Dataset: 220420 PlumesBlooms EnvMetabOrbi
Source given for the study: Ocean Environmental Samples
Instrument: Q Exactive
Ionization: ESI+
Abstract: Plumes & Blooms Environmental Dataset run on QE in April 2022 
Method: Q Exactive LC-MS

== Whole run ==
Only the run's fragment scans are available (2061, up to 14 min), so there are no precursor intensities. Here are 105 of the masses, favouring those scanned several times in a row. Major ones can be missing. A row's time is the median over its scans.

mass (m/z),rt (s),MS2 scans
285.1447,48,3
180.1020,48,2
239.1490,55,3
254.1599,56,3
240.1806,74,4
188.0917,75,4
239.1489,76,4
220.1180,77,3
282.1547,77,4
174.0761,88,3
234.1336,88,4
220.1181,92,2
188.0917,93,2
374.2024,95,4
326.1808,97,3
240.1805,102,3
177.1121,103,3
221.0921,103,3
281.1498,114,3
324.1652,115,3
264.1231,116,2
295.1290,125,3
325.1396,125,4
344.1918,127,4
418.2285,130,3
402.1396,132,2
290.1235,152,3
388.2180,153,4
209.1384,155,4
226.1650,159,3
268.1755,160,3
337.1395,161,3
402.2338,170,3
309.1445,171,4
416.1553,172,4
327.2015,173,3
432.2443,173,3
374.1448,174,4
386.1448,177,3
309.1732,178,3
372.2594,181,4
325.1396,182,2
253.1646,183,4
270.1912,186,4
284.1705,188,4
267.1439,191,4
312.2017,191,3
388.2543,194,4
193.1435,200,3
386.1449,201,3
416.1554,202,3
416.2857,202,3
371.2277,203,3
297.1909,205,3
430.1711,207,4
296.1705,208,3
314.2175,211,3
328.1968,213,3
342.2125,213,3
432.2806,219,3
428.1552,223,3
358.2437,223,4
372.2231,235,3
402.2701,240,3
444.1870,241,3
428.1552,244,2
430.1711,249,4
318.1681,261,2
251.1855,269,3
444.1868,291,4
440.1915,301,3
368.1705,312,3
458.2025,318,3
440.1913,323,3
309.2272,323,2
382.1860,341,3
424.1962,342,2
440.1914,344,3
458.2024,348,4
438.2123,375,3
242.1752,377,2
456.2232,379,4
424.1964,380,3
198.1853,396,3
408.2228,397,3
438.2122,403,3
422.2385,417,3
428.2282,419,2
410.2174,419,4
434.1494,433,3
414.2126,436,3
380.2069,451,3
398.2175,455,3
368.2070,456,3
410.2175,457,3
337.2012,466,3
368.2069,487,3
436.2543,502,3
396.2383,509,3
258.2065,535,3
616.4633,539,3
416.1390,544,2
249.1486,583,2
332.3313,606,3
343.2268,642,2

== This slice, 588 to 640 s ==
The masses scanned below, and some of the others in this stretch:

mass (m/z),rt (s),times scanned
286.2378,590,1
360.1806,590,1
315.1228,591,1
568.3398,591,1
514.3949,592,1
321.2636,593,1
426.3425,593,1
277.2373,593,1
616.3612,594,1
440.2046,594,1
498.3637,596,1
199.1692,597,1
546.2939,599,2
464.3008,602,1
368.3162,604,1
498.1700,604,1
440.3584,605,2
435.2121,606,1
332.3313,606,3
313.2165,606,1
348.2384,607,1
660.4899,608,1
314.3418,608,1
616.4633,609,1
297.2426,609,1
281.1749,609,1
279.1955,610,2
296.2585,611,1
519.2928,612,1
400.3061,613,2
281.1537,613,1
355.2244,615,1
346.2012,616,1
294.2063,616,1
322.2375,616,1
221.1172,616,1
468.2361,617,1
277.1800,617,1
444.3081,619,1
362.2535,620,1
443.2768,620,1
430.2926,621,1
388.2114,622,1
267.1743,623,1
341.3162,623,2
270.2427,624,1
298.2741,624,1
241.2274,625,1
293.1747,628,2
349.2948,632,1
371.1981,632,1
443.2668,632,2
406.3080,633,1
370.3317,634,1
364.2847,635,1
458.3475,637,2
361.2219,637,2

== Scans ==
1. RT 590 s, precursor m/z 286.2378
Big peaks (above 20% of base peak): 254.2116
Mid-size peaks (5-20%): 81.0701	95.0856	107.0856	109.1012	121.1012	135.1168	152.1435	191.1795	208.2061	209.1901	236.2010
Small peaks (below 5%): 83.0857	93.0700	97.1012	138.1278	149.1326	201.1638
Composition C16H32NO3+; not identified further. Estimated probability 1.00.
Peak assignments:
- 81.0701 C6H9+
- 83.0857 C6H11+
- 95.0856 C7H11+
- 107.0856 C8H11+
- 109.1012 C8H13+
- 121.1012 C9H13+
- 135.1168 C10H15+
- 138.1278 C9H16N+
- 149.1326 C11H17+
- 152.1435 C10H18N+
- 191.1795 C14H23+
- 208.2061 C14H26N+ loss of C2H6O3
- 209.1901 C14H25O+ loss of C2H7NO2
- 236.2010 C15H26NO+
- 254.2116 C15H28NO2+ loss of CH4O

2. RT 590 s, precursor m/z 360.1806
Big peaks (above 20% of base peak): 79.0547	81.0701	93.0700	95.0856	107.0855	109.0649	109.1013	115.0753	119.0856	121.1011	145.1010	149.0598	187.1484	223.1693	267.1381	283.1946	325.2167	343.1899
Composition C20H26NO5+; not identified further. Estimated probability 0.91.
Peak assignments:
- 79.0547 C6H7+
- 81.0701 C6H9+
- 93.0700 C7H9+
- 95.0856 C7H11+
- 107.0855 C8H11+
- 109.0649 C7H9O+
- 109.1013 C8H13+
- 115.0753 C6H11O2+
- 119.0856 C9H11+
- 121.1011 C9H13+
- 145.1010 C11H13+
- 149.0598 C9H9O2+
- 187.1484 C14H19+
- 223.1693 C14H23O2+
- 267.1381 C18H19O2+ loss of C2H7NO3

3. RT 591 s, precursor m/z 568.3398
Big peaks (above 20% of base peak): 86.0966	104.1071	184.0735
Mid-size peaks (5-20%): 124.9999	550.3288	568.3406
Fragments are those of a lysophosphatidylcholine. Mass fits LPC 22:6, C30H50NO7P, as [M+H]+.
Peak assignments:
- 86.0966 C5H12N+
- 104.1071 C5H14NO+
- 124.9999 C2H6O4P+
- 184.0735 C5H15NO4P+
- 550.3288 C30H49NO6P+ loss of H2O
- 568.3406 C30H51NO7P+ (precursor)

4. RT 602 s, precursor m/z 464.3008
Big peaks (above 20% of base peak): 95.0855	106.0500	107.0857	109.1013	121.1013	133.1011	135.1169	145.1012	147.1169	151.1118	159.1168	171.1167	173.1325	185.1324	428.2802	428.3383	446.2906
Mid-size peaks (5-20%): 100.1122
Likely formula C26H41NO6 ([M+H]+, ion C26H42NO6+). Estimated probability 0.86.
Peak assignments:
- 95.0855 C7H11+
- 100.1122 C6H14N+
- 106.0500 C3H8NO3+
- 107.0857 C8H11+
- 109.1013 C8H13+
- 121.1013 C9H13+
- 133.1011 C10H13+
- 135.1169 C10H15+
- 145.1012 C11H13+
- 147.1169 C11H15+
- 151.1118 C10H15O+
- 159.1168 C12H15+
- 171.1167 C13H15+
- 173.1325 C13H17+
- 185.1324 C14H17+
- 428.2802 C26H38NO4+ loss of 2 H2O
- 446.2906 C26H40NO5+ loss of H2O

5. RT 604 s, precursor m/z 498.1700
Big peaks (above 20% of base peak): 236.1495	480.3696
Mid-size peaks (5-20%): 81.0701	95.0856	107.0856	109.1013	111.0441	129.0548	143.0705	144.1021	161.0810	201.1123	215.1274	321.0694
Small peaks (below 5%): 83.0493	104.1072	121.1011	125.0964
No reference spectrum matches. Formula candidates: C25H28N3O6S+, score 0.18. Fragments with one fitting formula: 161.0810 C7H13O4+, 144.1021 C7H14NO2+, 143.0705 C7H11O3+, 129.0548 C6H9O3+, 111.0441 C6H7O2+, 109.1013 C8H13+, 107.0856 C8H11+, 95.0856 C7H11+, 81.0701 C6H9+.

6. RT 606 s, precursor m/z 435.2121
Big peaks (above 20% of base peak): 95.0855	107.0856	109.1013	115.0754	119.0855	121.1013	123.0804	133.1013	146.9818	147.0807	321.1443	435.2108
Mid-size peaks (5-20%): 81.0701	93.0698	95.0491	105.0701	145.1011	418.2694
Likely formula C18H37O8P ([M+Na]+, ion C18H37NaO8P+). Estimated probability 0.90. Likely class: Organic phosphoric acids and derivatives. A better scan would help confirm this.
Chance of each structure for C18H37O8P [M+Na]+:
- bis(2-butoxyethyl) 2-(4-oxobutoxy)ethyl phosphate, CCCCOCCOP(=O)(OCCOCCCC)OCCOCCCC=O (10%)
- CCCCOCCOP(=O)(OCCOCCCC)OCCOC(=O)CCC (in silico) (7%)
- not listed (83%)
Peak assignments:
- 81.0701 C6H9+
- 93.0698 C7H9+
- 95.0491 C6H7O+
- 95.0855 C7H11+
- 105.0701 C8H9+
- 107.0856 C8H11+
- 109.1013 C8H13+
- 115.0754 C6H11O2+
- 119.0855 C9H11+
- 121.1013 C9H13+
- 123.0804 C8H11O+
- 133.1013 C10H13+
- 145.1011 C11H13+
- 146.9818 C2H5NaO4P+
- 147.0807 C10H11O+
- 321.1443 C12H27NaO6P+
- 435.2108 C18H37NaO8P+ (precursor)

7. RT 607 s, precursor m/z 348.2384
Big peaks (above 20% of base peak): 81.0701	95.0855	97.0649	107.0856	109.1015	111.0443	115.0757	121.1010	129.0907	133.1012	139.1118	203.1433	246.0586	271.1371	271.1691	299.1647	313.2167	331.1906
Likely formula C17H30O6 ([M+NH4]+, ion C17H34NO6+). A better scan would help confirm this. Estimated probability 0.92.
Peak assignments:
- 81.0701 C6H9+
- 95.0855 C7H11+
- 97.0649 C6H9O+
- 107.0856 C8H11+
- 109.1015 C8H13+
- 111.0443 C6H7O2+
- 115.0757 C6H11O2+
- 121.1010 C9H13+
- 129.0907 C7H13O2+
- 133.1012 C10H13+
- 139.1118 C9H15O+
- 203.1433 C14H19O+

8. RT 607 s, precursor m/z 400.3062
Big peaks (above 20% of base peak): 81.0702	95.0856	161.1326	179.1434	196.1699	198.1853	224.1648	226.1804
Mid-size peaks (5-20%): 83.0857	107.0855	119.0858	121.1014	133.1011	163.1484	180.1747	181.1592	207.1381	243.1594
Composition C22H42NO5+; not identified further. A better scan would help confirm this. Estimated probability 0.92.
Peak assignments:
- 81.0702 C6H9+
- 83.0857 C6H11+
- 95.0856 C7H11+
- 107.0855 C8H11+
- 119.0858 C9H11+
- 121.1014 C9H13+
- 133.1011 C10H13+
- 161.1326 C12H17+
- 163.1484 C12H19+
- 179.1434 C12H19O+
- 180.1747 C12H22N+
- 181.1592 C12H21O+
- 196.1699 C12H22NO+
- 198.1853 C12H24NO+
- 207.1381 C13H19O2+
- 224.1648 C13H22NO2+
- 226.1804 C13H24NO2+
- 243.1594 C13H23O4+

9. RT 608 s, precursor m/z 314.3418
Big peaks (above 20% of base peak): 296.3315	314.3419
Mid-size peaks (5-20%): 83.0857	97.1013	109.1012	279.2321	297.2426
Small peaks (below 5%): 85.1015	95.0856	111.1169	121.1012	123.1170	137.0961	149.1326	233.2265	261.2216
Likely the lipid SPB 20:0;O (C20H43NO, [M+H]+). Estimated probability 0.71.
Peak assignments:
- 83.0857 C6H11+
- 97.1013 C7H13+
- 109.1012 C8H13+
- 296.3315 C20H42N+ loss of H2O
- 314.3419 C20H44NO+ (precursor)

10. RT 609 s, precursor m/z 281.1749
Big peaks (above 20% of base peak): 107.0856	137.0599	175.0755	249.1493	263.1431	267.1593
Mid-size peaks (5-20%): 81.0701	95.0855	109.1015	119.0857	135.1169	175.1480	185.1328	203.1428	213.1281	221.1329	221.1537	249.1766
Likely formula C16H24O4 ([M+H]+, ion C16H25O4+). Estimated probability 0.82.
Peak assignments:
- 81.0701 C6H9+
- 95.0855 C7H11+
- 107.0856 C8H11+
- 109.1015 C8H13+
- 119.0857 C9H11+
- 135.1169 C10H15+
- 137.0599 C8H9O2+
- 175.1480 C13H19+
- 185.1328 C14H17+
- 203.1428 C14H19O+ loss of C2H6O3
- 213.1281 C15H17O+
- 221.1537 C14H21O2+ loss of C2H4O2
- 249.1493 C15H21O3+ loss of CH4O
- 267.1593 C15H23O4+ loss of CH2

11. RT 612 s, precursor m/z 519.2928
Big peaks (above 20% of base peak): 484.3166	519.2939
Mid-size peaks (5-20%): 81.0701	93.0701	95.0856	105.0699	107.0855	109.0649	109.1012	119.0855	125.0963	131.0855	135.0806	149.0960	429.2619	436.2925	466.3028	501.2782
Composition C27H44NaO8+; not identified further. Another ion of the same compound would help confirm this. Estimated probability 0.96.
Peak assignments:
- 81.0701 C6H9+
- 93.0701 C7H9+
- 95.0856 C7H11+
- 105.0699 C8H9+
- 107.0855 C8H11+
- 109.0649 C7H9O+
- 109.1012 C8H13+
- 119.0855 C9H11+
- 125.0963 C8H13O+
- 131.0855 C10H11+
- 135.0806 C9H11O+
- 149.0960 C10H13O+
- 429.2619 C24H38NaO5+ loss of C3H6O3
- 519.2939 C27H44NaO8+ (precursor)

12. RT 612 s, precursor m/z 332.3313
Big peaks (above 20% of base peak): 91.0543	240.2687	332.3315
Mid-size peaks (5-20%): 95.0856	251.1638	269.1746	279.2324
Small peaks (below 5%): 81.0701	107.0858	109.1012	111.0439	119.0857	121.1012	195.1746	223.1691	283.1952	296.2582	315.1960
[M]+ of C23H42N; a weak lead is Benzyl-dimethyl-tetradecylammonium, CCCCCCCCCCCCCC[N+](C)(C)Cc1ccccc1 or something close to it. Estimated probability 0.57. Likely class: Benzene and substituted derivatives.
Peak assignments:
- 81.0701 C6H9+
- 91.0543 C7H7+
- 95.0856 C7H11+
- 107.0858 C8H11+
- 109.1012 C8H13+
- 119.0857 C9H11+
- 121.1012 C9H13+
- 240.2687 C16H34N+ loss of C7H8
- 332.3315 C23H42N+ (precursor)

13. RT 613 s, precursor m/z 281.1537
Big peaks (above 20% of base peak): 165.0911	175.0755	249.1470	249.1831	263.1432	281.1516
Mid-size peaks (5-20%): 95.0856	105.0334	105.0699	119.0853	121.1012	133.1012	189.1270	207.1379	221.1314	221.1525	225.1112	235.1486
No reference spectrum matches. Formula: undetermined. Losses from the precursor: H2O to 263.1432. Fragments with one fitting formula: 133.1012 C10H13+, 121.1012 C9H13+, 119.0853 C9H11+, 105.0699 C8H9+, 95.0856 C7H11+.

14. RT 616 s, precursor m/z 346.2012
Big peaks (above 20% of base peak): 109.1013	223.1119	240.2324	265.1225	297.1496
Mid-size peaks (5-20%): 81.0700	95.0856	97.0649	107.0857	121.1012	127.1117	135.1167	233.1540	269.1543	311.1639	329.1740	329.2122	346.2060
Best ion formula, uncertain: C20H28NO4+. Estimated probability 0.73.
Peak assignments:
- 81.0700 C6H9+
- 95.0856 C7H11+
- 97.0649 C6H9O+
- 107.0857 C8H11+
- 109.1013 C8H13+
- 121.1012 C9H13+
- 127.1117 C8H15O+
- 135.1167 C10H15+
- 233.1540 C15H21O2+
- 265.1225 C18H17O2+
- 269.1543 C18H21O2+ loss of C2H7NO2
- 297.1496 C19H21O3+
- 311.1639 C20H23O3+ loss of H2O + NH3
- 329.1740 C20H25O4+ loss of NH3

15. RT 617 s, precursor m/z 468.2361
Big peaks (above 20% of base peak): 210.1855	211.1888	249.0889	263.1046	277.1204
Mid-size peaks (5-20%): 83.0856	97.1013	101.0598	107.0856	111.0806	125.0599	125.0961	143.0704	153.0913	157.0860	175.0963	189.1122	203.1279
Best ion formula, uncertain: C21H39ClNO8+. Estimated probability 0.71.
Peak assignments:
- 83.0856 C6H11+
- 97.1013 C7H13+
- 101.0598 C5H9O2+
- 107.0856 C8H11+
- 111.0806 C7H11O+
- 125.0599 C7H9O2+
- 125.0961 C8H13O+
- 143.0704 C7H11O3+
- 153.0913 C9H13O2+
- 157.0860 C8H13O3+
- 175.0963 C8H15O4+
- 189.1122 C9H17O4+
- 203.1279 C10H19O4+
- 210.1855 C13H24NO+
- 249.0889 C11H18ClO4+
- 263.1046 C12H20ClO4+
- 277.1204 C13H22ClO4+

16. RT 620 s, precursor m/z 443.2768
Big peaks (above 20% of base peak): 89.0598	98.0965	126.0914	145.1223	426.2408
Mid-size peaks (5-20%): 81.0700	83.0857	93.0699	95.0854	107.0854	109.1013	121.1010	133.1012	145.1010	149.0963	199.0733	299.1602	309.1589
Composition C20H44O8P+; not identified further. A better scan would help confirm this.

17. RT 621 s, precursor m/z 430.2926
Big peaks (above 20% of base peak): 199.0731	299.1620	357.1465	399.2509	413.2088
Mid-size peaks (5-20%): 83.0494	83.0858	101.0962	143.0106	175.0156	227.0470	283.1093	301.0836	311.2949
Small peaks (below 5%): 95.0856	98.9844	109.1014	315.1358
Best ion formula, uncertain: C19H45NO7P+.

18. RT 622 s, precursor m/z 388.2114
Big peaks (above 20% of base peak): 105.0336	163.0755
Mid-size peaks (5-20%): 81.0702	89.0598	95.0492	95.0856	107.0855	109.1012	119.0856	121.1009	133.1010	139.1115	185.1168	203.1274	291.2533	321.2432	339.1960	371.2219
Composition C22H30NO5+; not identified further. A better scan would help confirm this. Estimated probability 0.93.
Peak assignments:
- 81.0702 C6H9+
- 95.0492 C6H7O+
- 95.0856 C7H11+
- 105.0336 C7H5O+
- 107.0855 C8H11+
- 109.1012 C8H13+
- 119.0856 C9H11+
- 121.1009 C9H13+
- 133.1010 C10H13+
- 139.1115 C9H15O+
- 163.0755 C10H11O2+
- 185.1168 C10H17O3+
- 203.1274 C10H19O4+

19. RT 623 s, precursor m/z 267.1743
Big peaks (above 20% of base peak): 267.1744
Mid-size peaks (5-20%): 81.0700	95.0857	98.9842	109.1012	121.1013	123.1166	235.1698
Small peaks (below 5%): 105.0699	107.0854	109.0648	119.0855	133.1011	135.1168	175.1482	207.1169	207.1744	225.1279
Best ion formula, uncertain: C19H23O+. Estimated probability 0.57.
Peak assignments:
- 81.0700 C6H9+
- 95.0857 C7H11+
- 105.0699 C8H9+
- 107.0854 C8H11+
- 109.0648 C7H9O+
- 109.1012 C8H13+
- 119.0855 C9H11+
- 121.1013 C9H13+
- 123.1166 C9H15+
- 133.1011 C10H13+
- 135.1168 C10H15+
- 175.1482 C13H19+ loss of C6H4O
- 207.1169 C16H15+ loss of C3H8O
- 225.1279 C16H17O+ loss of C3H6
- 267.1744 C19H23O+ (precursor)

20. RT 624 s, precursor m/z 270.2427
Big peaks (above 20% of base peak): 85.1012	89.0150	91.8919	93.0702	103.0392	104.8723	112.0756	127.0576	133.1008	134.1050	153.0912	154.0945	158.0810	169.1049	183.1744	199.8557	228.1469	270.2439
Best ion formula, uncertain: C16H32NO2+.

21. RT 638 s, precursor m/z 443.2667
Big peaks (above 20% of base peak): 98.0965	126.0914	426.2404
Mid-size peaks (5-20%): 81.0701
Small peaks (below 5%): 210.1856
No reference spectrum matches. Formula candidates: C27H36N2NaO2+, score 0.49; C24H35N4O4+, score 0.21; C23H40ClN2O4+, score 0.08. Losses from the precursor: NH3 to 426.2404. Fragments with one fitting formula: 126.0914 C7H12NO+, 98.0965 C6H12N+, 81.0701 C6H9+.

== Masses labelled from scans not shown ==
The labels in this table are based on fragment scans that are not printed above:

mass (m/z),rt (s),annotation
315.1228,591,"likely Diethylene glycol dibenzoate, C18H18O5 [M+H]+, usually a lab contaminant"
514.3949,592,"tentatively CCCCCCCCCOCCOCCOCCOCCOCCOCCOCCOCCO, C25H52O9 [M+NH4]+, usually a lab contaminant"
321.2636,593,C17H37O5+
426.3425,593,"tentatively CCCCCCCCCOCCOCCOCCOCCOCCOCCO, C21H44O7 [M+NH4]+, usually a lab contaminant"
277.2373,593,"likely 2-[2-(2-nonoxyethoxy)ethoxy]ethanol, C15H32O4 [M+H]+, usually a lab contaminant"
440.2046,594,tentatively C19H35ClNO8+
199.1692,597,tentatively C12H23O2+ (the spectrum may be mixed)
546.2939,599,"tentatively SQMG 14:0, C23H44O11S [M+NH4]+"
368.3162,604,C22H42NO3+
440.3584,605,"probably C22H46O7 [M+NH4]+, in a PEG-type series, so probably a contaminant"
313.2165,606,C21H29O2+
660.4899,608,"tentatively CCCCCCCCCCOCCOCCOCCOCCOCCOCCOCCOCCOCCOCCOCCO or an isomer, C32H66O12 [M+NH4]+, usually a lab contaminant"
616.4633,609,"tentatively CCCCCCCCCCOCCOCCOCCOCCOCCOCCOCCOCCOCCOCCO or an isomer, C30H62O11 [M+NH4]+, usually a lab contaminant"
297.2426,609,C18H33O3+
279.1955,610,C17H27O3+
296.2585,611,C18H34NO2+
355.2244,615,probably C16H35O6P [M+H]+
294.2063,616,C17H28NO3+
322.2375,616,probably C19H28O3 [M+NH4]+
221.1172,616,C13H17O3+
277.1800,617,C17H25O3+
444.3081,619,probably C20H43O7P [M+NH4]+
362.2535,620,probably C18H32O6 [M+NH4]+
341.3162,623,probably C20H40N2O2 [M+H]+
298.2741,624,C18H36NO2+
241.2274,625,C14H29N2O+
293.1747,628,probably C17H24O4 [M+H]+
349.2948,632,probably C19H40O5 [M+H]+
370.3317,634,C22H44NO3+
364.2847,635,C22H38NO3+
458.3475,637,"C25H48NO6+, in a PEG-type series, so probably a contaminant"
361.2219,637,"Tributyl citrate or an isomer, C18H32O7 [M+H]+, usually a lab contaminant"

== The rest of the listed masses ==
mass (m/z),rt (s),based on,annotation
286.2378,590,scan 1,C16H32NO3+
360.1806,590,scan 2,C20H26NO5+
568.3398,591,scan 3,"LPC 22:6, C30H50NO7P [M+H]+"
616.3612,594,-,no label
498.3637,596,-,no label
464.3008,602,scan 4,probably C26H41NO6 [M+H]+
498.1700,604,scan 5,no label
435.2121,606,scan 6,probably C18H37O8P [M+Na]+
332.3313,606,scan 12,"tentatively Benzyl-dimethyl-tetradecylammonium or an isomer, C23H42N [M]+, usually a lab contaminant"
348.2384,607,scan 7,probably C17H30O6 [M+NH4]+
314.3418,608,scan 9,"likely SPB 20:0;O, C20H43NO [M+H]+"
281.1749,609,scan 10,probably C16H24O4 [M+H]+
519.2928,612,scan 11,probably C27H44NaO8+
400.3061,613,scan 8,probably C22H42NO5+
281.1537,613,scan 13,no label
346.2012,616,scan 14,tentatively C20H28NO4+
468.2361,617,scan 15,tentatively C21H39ClNO8+
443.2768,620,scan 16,probably C20H44O8P+
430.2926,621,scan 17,tentatively C19H45NO7P+
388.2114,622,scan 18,probably C22H30NO5+
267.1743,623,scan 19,tentatively C19H23O+
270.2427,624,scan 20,tentatively C16H32NO2+
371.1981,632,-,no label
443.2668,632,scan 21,no label
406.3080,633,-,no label